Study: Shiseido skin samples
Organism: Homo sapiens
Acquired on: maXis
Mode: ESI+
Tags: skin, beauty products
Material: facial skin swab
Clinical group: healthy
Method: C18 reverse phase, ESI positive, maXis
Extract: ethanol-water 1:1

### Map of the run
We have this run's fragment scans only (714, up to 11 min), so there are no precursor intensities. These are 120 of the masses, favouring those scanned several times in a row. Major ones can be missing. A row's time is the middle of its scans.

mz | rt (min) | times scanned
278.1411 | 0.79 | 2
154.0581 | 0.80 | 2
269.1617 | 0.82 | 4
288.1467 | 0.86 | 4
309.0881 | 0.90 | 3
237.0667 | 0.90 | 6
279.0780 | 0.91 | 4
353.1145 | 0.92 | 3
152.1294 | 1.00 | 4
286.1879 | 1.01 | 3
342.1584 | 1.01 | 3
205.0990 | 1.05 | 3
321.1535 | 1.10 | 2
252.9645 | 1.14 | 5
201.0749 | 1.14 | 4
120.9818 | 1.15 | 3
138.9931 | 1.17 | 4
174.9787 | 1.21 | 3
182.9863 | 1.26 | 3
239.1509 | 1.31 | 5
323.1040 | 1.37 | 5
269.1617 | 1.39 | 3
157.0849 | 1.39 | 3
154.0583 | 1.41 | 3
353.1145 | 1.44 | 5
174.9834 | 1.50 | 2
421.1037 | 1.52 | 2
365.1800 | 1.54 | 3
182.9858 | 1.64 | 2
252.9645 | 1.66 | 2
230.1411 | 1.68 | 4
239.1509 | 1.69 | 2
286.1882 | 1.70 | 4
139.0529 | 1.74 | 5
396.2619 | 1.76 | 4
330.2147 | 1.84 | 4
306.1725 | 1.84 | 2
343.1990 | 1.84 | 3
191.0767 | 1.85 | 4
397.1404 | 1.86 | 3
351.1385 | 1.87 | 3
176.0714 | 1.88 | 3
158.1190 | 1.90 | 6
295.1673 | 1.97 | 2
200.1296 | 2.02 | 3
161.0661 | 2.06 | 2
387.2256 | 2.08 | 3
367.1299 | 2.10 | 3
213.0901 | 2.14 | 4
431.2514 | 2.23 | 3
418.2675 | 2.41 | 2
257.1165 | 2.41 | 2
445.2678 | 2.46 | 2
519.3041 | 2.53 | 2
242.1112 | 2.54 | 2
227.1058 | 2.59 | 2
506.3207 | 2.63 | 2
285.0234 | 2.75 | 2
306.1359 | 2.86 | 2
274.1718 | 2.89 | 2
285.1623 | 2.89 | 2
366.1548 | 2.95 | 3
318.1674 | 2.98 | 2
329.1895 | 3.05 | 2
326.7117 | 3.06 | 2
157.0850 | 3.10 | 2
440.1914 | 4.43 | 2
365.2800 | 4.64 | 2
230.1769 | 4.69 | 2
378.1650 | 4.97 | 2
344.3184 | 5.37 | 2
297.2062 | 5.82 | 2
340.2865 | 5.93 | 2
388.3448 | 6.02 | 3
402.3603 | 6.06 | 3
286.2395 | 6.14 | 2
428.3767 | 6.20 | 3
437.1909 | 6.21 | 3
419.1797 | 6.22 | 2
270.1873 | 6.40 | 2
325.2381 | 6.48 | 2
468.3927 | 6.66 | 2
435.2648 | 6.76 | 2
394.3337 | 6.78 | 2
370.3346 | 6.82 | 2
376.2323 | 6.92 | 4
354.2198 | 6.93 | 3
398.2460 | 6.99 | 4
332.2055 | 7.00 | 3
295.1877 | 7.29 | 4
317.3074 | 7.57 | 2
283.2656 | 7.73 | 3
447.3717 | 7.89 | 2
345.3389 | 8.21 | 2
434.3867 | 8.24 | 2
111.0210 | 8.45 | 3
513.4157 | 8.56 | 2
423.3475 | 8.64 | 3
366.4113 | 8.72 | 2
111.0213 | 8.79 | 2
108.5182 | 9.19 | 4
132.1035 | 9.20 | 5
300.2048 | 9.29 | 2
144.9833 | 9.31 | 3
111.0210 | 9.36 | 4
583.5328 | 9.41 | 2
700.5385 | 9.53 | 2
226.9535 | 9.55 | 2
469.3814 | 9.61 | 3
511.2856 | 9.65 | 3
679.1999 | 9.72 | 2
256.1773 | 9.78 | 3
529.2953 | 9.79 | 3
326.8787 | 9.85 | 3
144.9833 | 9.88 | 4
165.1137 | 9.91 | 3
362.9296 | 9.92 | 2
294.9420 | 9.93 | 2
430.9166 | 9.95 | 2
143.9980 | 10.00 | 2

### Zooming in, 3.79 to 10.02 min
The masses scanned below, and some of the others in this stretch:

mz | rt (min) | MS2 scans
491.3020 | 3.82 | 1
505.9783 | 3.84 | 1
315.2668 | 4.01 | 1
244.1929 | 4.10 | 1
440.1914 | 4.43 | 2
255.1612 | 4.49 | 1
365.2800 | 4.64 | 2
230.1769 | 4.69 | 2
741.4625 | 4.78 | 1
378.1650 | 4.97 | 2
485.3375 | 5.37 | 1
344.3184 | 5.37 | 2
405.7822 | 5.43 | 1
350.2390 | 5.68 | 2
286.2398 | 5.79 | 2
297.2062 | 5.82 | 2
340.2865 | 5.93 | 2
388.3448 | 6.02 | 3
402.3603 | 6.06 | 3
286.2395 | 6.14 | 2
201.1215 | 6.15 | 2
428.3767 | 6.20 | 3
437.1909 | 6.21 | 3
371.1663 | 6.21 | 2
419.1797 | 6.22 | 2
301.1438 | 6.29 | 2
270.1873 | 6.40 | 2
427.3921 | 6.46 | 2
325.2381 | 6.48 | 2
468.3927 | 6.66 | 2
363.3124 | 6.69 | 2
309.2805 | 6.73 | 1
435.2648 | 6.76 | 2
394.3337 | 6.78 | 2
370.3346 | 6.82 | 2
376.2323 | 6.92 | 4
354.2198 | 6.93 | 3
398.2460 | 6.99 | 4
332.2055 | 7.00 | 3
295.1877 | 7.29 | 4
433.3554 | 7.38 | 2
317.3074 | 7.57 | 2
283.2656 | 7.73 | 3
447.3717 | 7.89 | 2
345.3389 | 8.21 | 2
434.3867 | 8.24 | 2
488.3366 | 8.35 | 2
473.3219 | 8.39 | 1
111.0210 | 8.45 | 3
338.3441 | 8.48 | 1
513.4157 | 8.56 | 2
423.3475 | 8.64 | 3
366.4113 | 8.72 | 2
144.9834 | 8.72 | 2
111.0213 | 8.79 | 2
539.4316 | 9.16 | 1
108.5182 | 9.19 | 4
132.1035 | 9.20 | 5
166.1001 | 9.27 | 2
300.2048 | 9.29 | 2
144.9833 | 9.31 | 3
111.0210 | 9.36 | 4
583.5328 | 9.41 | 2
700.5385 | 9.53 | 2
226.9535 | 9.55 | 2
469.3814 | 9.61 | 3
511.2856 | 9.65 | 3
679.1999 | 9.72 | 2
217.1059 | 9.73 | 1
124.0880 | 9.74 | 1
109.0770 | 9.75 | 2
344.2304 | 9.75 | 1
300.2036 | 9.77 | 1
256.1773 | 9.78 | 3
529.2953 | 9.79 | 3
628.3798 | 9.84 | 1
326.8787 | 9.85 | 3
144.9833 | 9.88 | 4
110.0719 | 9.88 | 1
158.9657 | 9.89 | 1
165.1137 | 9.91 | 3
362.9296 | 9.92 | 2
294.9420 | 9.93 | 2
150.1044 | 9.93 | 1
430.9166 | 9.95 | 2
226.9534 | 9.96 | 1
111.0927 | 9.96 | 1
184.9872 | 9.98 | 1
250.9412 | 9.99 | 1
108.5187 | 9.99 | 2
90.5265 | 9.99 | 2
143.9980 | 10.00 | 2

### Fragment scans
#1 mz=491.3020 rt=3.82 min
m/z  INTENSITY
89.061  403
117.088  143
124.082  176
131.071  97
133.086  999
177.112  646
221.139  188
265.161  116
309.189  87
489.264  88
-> Low-mass fragments fit 89.061 C4H9O2+. Commonly read as 89.061 (polyethylene glycol unit), though other structures fit.

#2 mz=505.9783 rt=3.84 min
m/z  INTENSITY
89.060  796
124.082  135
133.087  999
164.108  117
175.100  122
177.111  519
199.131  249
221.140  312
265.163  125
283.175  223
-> Low-mass fragments fit 89.060 C4H9O2+. Commonly read as 89.060 (polyethylene glycol unit), though other structures fit.

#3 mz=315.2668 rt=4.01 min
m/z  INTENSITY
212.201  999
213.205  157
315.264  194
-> [M+H]+ of C17H34N2O3; best candidate, uncertain: 2-[3-(decanoylamino)propyl-dimethylazaniumyl]acetate, CCCCCCCCCC(=O)NCCC[N+](C)(C)CC(=O)[O-].
Fragment ions: 212.201 = C13H26NO+ | 315.264 = precursor
Possible structures for C17H34N2O3 [M+H]+ (probability): 0.54 2-[3-(decanoylamino)propyl-dimethylazaniumyl]acetate, CCCCCCCCCC(=O)NCCC[N+](C)(C)CC(=O)[O-] | 0.46 not listed

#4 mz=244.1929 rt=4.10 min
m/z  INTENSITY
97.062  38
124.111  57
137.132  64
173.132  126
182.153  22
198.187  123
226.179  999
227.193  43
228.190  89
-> Ion C13H26NO3+, likely [M+H]+ of C13H25NO3; structure open. A better scan would help confirm this.
Fragment ions: 124.111 = C8H14N+ | 137.132 = C10H17+ | 173.132 = C13H17+ | 198.187 = C12H24NO+ | 226.179 = C13H24NO2+

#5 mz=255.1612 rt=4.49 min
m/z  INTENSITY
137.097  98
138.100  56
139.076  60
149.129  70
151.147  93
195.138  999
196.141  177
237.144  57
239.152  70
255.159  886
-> Formula candidates: C14H23O4+, score 0.37. Mass differences fit C2H4O2 to 195.138.

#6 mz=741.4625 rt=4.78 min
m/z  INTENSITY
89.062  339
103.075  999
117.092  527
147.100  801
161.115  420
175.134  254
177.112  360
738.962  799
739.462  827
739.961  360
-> No confident match or formula.

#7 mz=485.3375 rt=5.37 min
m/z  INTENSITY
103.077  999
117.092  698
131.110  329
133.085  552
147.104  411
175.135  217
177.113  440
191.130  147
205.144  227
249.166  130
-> Formula candidates: C29H45N2O4+, score 0.27.

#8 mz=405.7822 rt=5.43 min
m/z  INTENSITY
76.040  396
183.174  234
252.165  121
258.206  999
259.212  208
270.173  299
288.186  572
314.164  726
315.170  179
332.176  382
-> Low-mass fragments fit 76.040 C2H6NO2+.

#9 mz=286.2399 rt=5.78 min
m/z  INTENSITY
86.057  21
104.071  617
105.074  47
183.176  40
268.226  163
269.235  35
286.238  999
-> Ion C16H32NO3+, likely [M+H]+ of C16H31NO3; structure open.
Fragment ions: 104.071 = C4H10NO2+ | 183.176 = C12H23O+ | 268.226 = C16H30NO2+ | 286.238 = precursor
Possible structures for C16H31NO3 [M+H]+ (probability): 0.45 3-[dodecanoyl(methyl)amino]propanoic acid, CCCCCCCCCCCC(=O)N(C)CCC(=O)O | 0.55 not listed

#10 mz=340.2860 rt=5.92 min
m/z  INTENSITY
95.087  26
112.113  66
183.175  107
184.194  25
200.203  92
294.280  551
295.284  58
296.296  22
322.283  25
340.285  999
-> Ion C20H38NO3+, likely [M+H]+ of C20H37NO3; structure open.
Fragment ions: 95.087 = C7H11+ | 112.113 = C7H14N+ | 183.175 = C12H23O+ | 200.203 = C12H26NO+ | 294.280 = C19H36NO+ | 296.296 = C19H38NO+ | 340.285 = precursor
Possible structures for C20H37NO3 [M+H]+ (probability): 0.11 CCCCCCCCCCCC(=O)NCC1CCC(C(=O)O)CC1 (in silico) | 0.89 not listed

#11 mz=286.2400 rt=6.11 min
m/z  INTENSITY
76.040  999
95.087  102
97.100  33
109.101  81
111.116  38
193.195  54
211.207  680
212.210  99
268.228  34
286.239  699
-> Composition C16H32NO3+; not identified further.
Fragment ions: 76.040 = C2H6NO2+ | 95.087 = C7H11+ | 109.101 = C8H13+ | 193.195 = C14H25+ | 211.207 = C14H27O+ | 286.239 = precursor

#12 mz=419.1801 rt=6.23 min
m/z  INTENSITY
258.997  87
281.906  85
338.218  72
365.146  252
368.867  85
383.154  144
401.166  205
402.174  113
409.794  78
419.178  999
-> Formula only (level 4): ion C22H28FN2O3S+; adduct uncertain.
Fragment ions: 401.166 = C22H26FN2O2S+ | 419.178 = precursor

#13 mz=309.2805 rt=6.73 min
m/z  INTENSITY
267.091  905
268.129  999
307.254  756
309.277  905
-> Ion formula probably C20H37O2+. Possibly formed in the source.

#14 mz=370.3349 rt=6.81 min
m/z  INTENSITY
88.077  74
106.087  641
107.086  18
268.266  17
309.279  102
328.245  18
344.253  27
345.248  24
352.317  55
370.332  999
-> Tentative: FA 18:1 amide of diethanolamine (C22H43NO3, [M+H]+). Class: N-acyl amide.
Fragment ions: 88.077 = C4H10NO+ | 106.087 = C4H12NO2+ | 107.086 = C8H11+ | 309.279 = C20H37O2+ | 370.332 = precursor

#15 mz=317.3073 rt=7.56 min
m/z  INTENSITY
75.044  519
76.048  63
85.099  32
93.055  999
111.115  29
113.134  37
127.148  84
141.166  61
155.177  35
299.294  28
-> [M+H]+ of MG O-16:0, C19H40O3.
Fragment ions: 75.044 = C3H7O2+ | 93.055 = C3H9O3+ | 127.148 = C9H19+

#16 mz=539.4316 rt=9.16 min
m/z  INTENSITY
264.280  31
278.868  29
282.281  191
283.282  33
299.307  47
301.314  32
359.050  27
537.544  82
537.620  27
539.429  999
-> Ion formula probably C32H59O6+. The call may need more than this one scan.

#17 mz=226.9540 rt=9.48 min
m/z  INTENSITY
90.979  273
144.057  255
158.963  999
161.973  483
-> Likely salt cluster ion. A better scan would help confirm this.

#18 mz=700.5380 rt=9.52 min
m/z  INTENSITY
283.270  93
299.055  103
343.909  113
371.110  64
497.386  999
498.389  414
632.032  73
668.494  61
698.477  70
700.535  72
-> Formula candidates: C39H74NO9+, score 0.15.

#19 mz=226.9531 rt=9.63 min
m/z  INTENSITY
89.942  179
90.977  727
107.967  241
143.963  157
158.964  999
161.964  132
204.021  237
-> Likely salt cluster ion.

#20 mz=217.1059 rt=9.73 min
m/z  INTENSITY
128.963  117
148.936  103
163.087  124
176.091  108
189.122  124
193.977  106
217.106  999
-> Likely inorganic or metal-containing ion. A better scan would help confirm this.

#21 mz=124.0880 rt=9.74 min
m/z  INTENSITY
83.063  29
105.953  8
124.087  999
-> Composition C6H10N3+; not identified further. A better scan would help confirm this.

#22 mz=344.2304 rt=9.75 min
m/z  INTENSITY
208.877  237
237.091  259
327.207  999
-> Ion formula probably C20H30N3O2+.
Fragment ions: 327.207 = C20H27N2O2+

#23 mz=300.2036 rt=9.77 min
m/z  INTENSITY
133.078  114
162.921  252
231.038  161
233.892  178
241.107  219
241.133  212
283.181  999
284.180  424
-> Ion formula probably C12H30NO7+. A better scan would help confirm this.

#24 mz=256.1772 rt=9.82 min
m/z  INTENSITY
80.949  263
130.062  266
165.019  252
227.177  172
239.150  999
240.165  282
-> Likely pentaethylene glycol, OCCOCCOCCOCCOCCO (C10H22O6, [M+NH4]+). A better scan would help confirm this.
Fragment ions: 239.150 = C10H23O6+
Possible structures for C10H22O6 [M+NH4]+ (probability): 0.75 pentaethylene glycol, OCCOCCOCCOCCOCCO | 0.25 not listed

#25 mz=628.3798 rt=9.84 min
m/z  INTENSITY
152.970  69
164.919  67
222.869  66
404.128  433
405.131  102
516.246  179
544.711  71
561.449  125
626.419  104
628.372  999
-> [M+H]+ of C38H49N3O5; best candidate, uncertain: Bemotrizinol, CCCCC(CC)COc1ccc(-c2nc(-c3ccc(OC)cc3)nc(-c3ccc(OCC(CC)CCCC)cc3O)n2)c(O)c1.

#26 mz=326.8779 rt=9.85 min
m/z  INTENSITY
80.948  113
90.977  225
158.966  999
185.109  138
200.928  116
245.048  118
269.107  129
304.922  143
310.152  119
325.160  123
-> Likely salt cluster ion: C2H4O4Cl2F3Na3K+. A better scan would help confirm this.

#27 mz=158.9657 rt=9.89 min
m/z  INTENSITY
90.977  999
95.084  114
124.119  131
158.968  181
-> Likely salt cluster ion. A better scan would help confirm this.

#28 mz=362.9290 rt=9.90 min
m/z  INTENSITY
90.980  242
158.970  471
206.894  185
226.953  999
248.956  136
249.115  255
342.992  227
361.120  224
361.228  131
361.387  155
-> Likely salt cluster ion.

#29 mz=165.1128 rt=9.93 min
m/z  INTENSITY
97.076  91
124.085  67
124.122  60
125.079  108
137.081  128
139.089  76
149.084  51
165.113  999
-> Composition C8H13N4+; not identified further. A better scan would help confirm this.

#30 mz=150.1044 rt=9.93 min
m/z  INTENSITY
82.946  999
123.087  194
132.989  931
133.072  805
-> Ion formula probably C8H12N3+. A better scan would help confirm this.

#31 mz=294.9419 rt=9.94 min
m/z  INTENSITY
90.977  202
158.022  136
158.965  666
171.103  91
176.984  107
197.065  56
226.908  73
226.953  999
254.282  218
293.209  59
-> Likely salt cluster ion.

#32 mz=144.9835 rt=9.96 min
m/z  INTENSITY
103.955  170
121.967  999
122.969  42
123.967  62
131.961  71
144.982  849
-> Ion formula probably C5H2N2NaS+. A better scan would help confirm this. Much of the strong signal is not assigned to this ion.

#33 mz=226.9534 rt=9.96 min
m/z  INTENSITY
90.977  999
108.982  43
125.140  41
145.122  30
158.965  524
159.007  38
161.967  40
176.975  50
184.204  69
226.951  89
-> Likely salt cluster ion.

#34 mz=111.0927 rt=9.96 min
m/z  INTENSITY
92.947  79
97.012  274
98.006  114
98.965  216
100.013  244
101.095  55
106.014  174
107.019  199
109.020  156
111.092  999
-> Ion formula probably C6H11N2+. A better scan would help confirm this.

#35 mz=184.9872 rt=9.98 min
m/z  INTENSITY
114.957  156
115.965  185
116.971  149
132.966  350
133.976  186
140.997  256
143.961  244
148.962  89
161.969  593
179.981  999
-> Likely inorganic or metal-containing ion.

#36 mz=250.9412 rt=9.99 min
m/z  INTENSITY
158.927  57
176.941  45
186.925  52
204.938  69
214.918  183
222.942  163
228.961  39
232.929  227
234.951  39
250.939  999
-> Likely inorganic or metal-containing ion.

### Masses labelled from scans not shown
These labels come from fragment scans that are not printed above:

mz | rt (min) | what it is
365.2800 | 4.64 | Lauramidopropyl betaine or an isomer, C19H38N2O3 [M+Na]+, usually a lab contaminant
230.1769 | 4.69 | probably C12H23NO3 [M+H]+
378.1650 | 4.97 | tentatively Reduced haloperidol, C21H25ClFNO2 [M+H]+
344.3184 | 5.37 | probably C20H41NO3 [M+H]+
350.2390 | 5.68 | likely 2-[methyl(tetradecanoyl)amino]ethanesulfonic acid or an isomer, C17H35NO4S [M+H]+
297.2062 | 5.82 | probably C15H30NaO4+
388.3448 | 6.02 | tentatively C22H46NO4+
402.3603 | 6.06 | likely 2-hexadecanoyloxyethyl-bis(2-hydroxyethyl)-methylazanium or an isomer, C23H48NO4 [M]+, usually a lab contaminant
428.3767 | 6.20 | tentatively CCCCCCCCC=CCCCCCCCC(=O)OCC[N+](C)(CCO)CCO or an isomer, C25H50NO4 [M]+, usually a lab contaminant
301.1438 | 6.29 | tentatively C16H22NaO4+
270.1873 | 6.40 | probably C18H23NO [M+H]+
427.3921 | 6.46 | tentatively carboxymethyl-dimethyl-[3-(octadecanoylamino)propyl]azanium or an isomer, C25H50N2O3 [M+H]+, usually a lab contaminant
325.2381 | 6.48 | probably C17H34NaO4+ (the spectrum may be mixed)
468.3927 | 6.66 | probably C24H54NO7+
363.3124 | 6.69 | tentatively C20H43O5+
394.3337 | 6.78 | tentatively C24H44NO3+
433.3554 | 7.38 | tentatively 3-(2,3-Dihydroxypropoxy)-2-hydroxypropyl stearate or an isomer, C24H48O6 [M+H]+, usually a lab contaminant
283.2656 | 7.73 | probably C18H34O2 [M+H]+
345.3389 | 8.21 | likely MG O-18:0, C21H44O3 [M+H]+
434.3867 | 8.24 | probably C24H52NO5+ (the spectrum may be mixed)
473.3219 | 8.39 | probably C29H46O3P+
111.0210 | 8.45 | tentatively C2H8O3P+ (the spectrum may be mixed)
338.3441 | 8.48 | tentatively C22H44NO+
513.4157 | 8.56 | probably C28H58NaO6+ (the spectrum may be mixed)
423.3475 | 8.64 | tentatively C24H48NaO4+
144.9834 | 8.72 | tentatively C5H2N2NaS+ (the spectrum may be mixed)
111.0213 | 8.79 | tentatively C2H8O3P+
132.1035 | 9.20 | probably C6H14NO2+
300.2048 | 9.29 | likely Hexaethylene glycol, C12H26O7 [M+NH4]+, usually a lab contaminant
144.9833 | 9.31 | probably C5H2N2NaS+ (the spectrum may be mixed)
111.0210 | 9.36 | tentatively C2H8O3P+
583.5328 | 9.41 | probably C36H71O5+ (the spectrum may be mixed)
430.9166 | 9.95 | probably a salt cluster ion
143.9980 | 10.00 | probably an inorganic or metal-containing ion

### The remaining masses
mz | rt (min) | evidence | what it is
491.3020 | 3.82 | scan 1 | not assigned
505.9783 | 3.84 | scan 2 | not assigned
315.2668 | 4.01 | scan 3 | tentatively 2-[3-(decanoylamino)propyl-dimethylazaniumyl]acetate, C17H34N2O3 [M+H]+, usually a lab contaminant
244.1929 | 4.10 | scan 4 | probably C13H25NO3 [M+H]+
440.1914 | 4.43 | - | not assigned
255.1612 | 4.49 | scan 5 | not assigned
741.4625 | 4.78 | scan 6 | not assigned
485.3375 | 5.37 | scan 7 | not assigned
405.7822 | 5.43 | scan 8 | not assigned
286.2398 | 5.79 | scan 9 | probably C16H31NO3 [M+H]+
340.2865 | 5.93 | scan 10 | probably C20H37NO3 [M+H]+
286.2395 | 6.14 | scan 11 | C16H32NO3+
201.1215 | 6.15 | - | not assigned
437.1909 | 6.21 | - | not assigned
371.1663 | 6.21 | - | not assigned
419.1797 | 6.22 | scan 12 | C22H28FN2O3S+
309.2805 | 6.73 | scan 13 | tentatively C20H37O2+
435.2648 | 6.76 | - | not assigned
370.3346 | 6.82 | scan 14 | tentatively FA 18:1 amide of diethanolamine or an isomer, C22H43NO3 [M+H]+, usually a lab contaminant
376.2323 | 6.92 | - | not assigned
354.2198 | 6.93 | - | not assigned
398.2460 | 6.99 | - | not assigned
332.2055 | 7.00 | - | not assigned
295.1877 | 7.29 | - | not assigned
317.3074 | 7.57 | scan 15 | MG O-16:0, C19H40O3 [M+H]+
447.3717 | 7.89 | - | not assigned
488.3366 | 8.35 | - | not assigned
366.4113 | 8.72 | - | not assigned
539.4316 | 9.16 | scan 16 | tentatively C32H59O6+
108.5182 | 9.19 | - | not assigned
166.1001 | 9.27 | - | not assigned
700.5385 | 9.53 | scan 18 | not assigned
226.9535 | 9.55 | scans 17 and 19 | probably a salt cluster ion
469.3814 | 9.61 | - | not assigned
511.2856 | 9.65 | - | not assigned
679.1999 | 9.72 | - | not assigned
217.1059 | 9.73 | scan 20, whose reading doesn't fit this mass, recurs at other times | not assigned (perhaps background, or a peak's tail)
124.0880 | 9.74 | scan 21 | probably C6H10N3+
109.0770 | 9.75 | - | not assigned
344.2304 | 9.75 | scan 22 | tentatively C20H30N3O2+
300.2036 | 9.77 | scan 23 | tentatively C12H30NO7+
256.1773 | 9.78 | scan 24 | likely pentaethylene glycol, C10H22O6 [M+NH4]+, usually a lab contaminant
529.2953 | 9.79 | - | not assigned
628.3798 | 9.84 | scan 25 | tentatively Bemotrizinol, C38H49N3O5 [M+H]+, usually a lab contaminant
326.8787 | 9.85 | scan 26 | probably a salt cluster ion
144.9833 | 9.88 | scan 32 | tentatively C5H2N2NaS+ (the spectrum may be mixed)
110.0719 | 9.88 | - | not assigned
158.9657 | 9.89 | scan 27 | probably a salt cluster ion
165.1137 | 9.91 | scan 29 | probably C8H13N4+
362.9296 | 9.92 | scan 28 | probably a salt cluster ion
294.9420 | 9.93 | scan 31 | probably a salt cluster ion
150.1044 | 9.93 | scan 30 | tentatively C8H12N3+
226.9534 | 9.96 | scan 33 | probably a salt cluster ion
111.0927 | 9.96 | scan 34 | tentatively C6H11N2+
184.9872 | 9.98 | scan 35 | probably an inorganic or metal-containing ion
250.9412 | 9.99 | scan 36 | probably an inorganic or metal-containing ion
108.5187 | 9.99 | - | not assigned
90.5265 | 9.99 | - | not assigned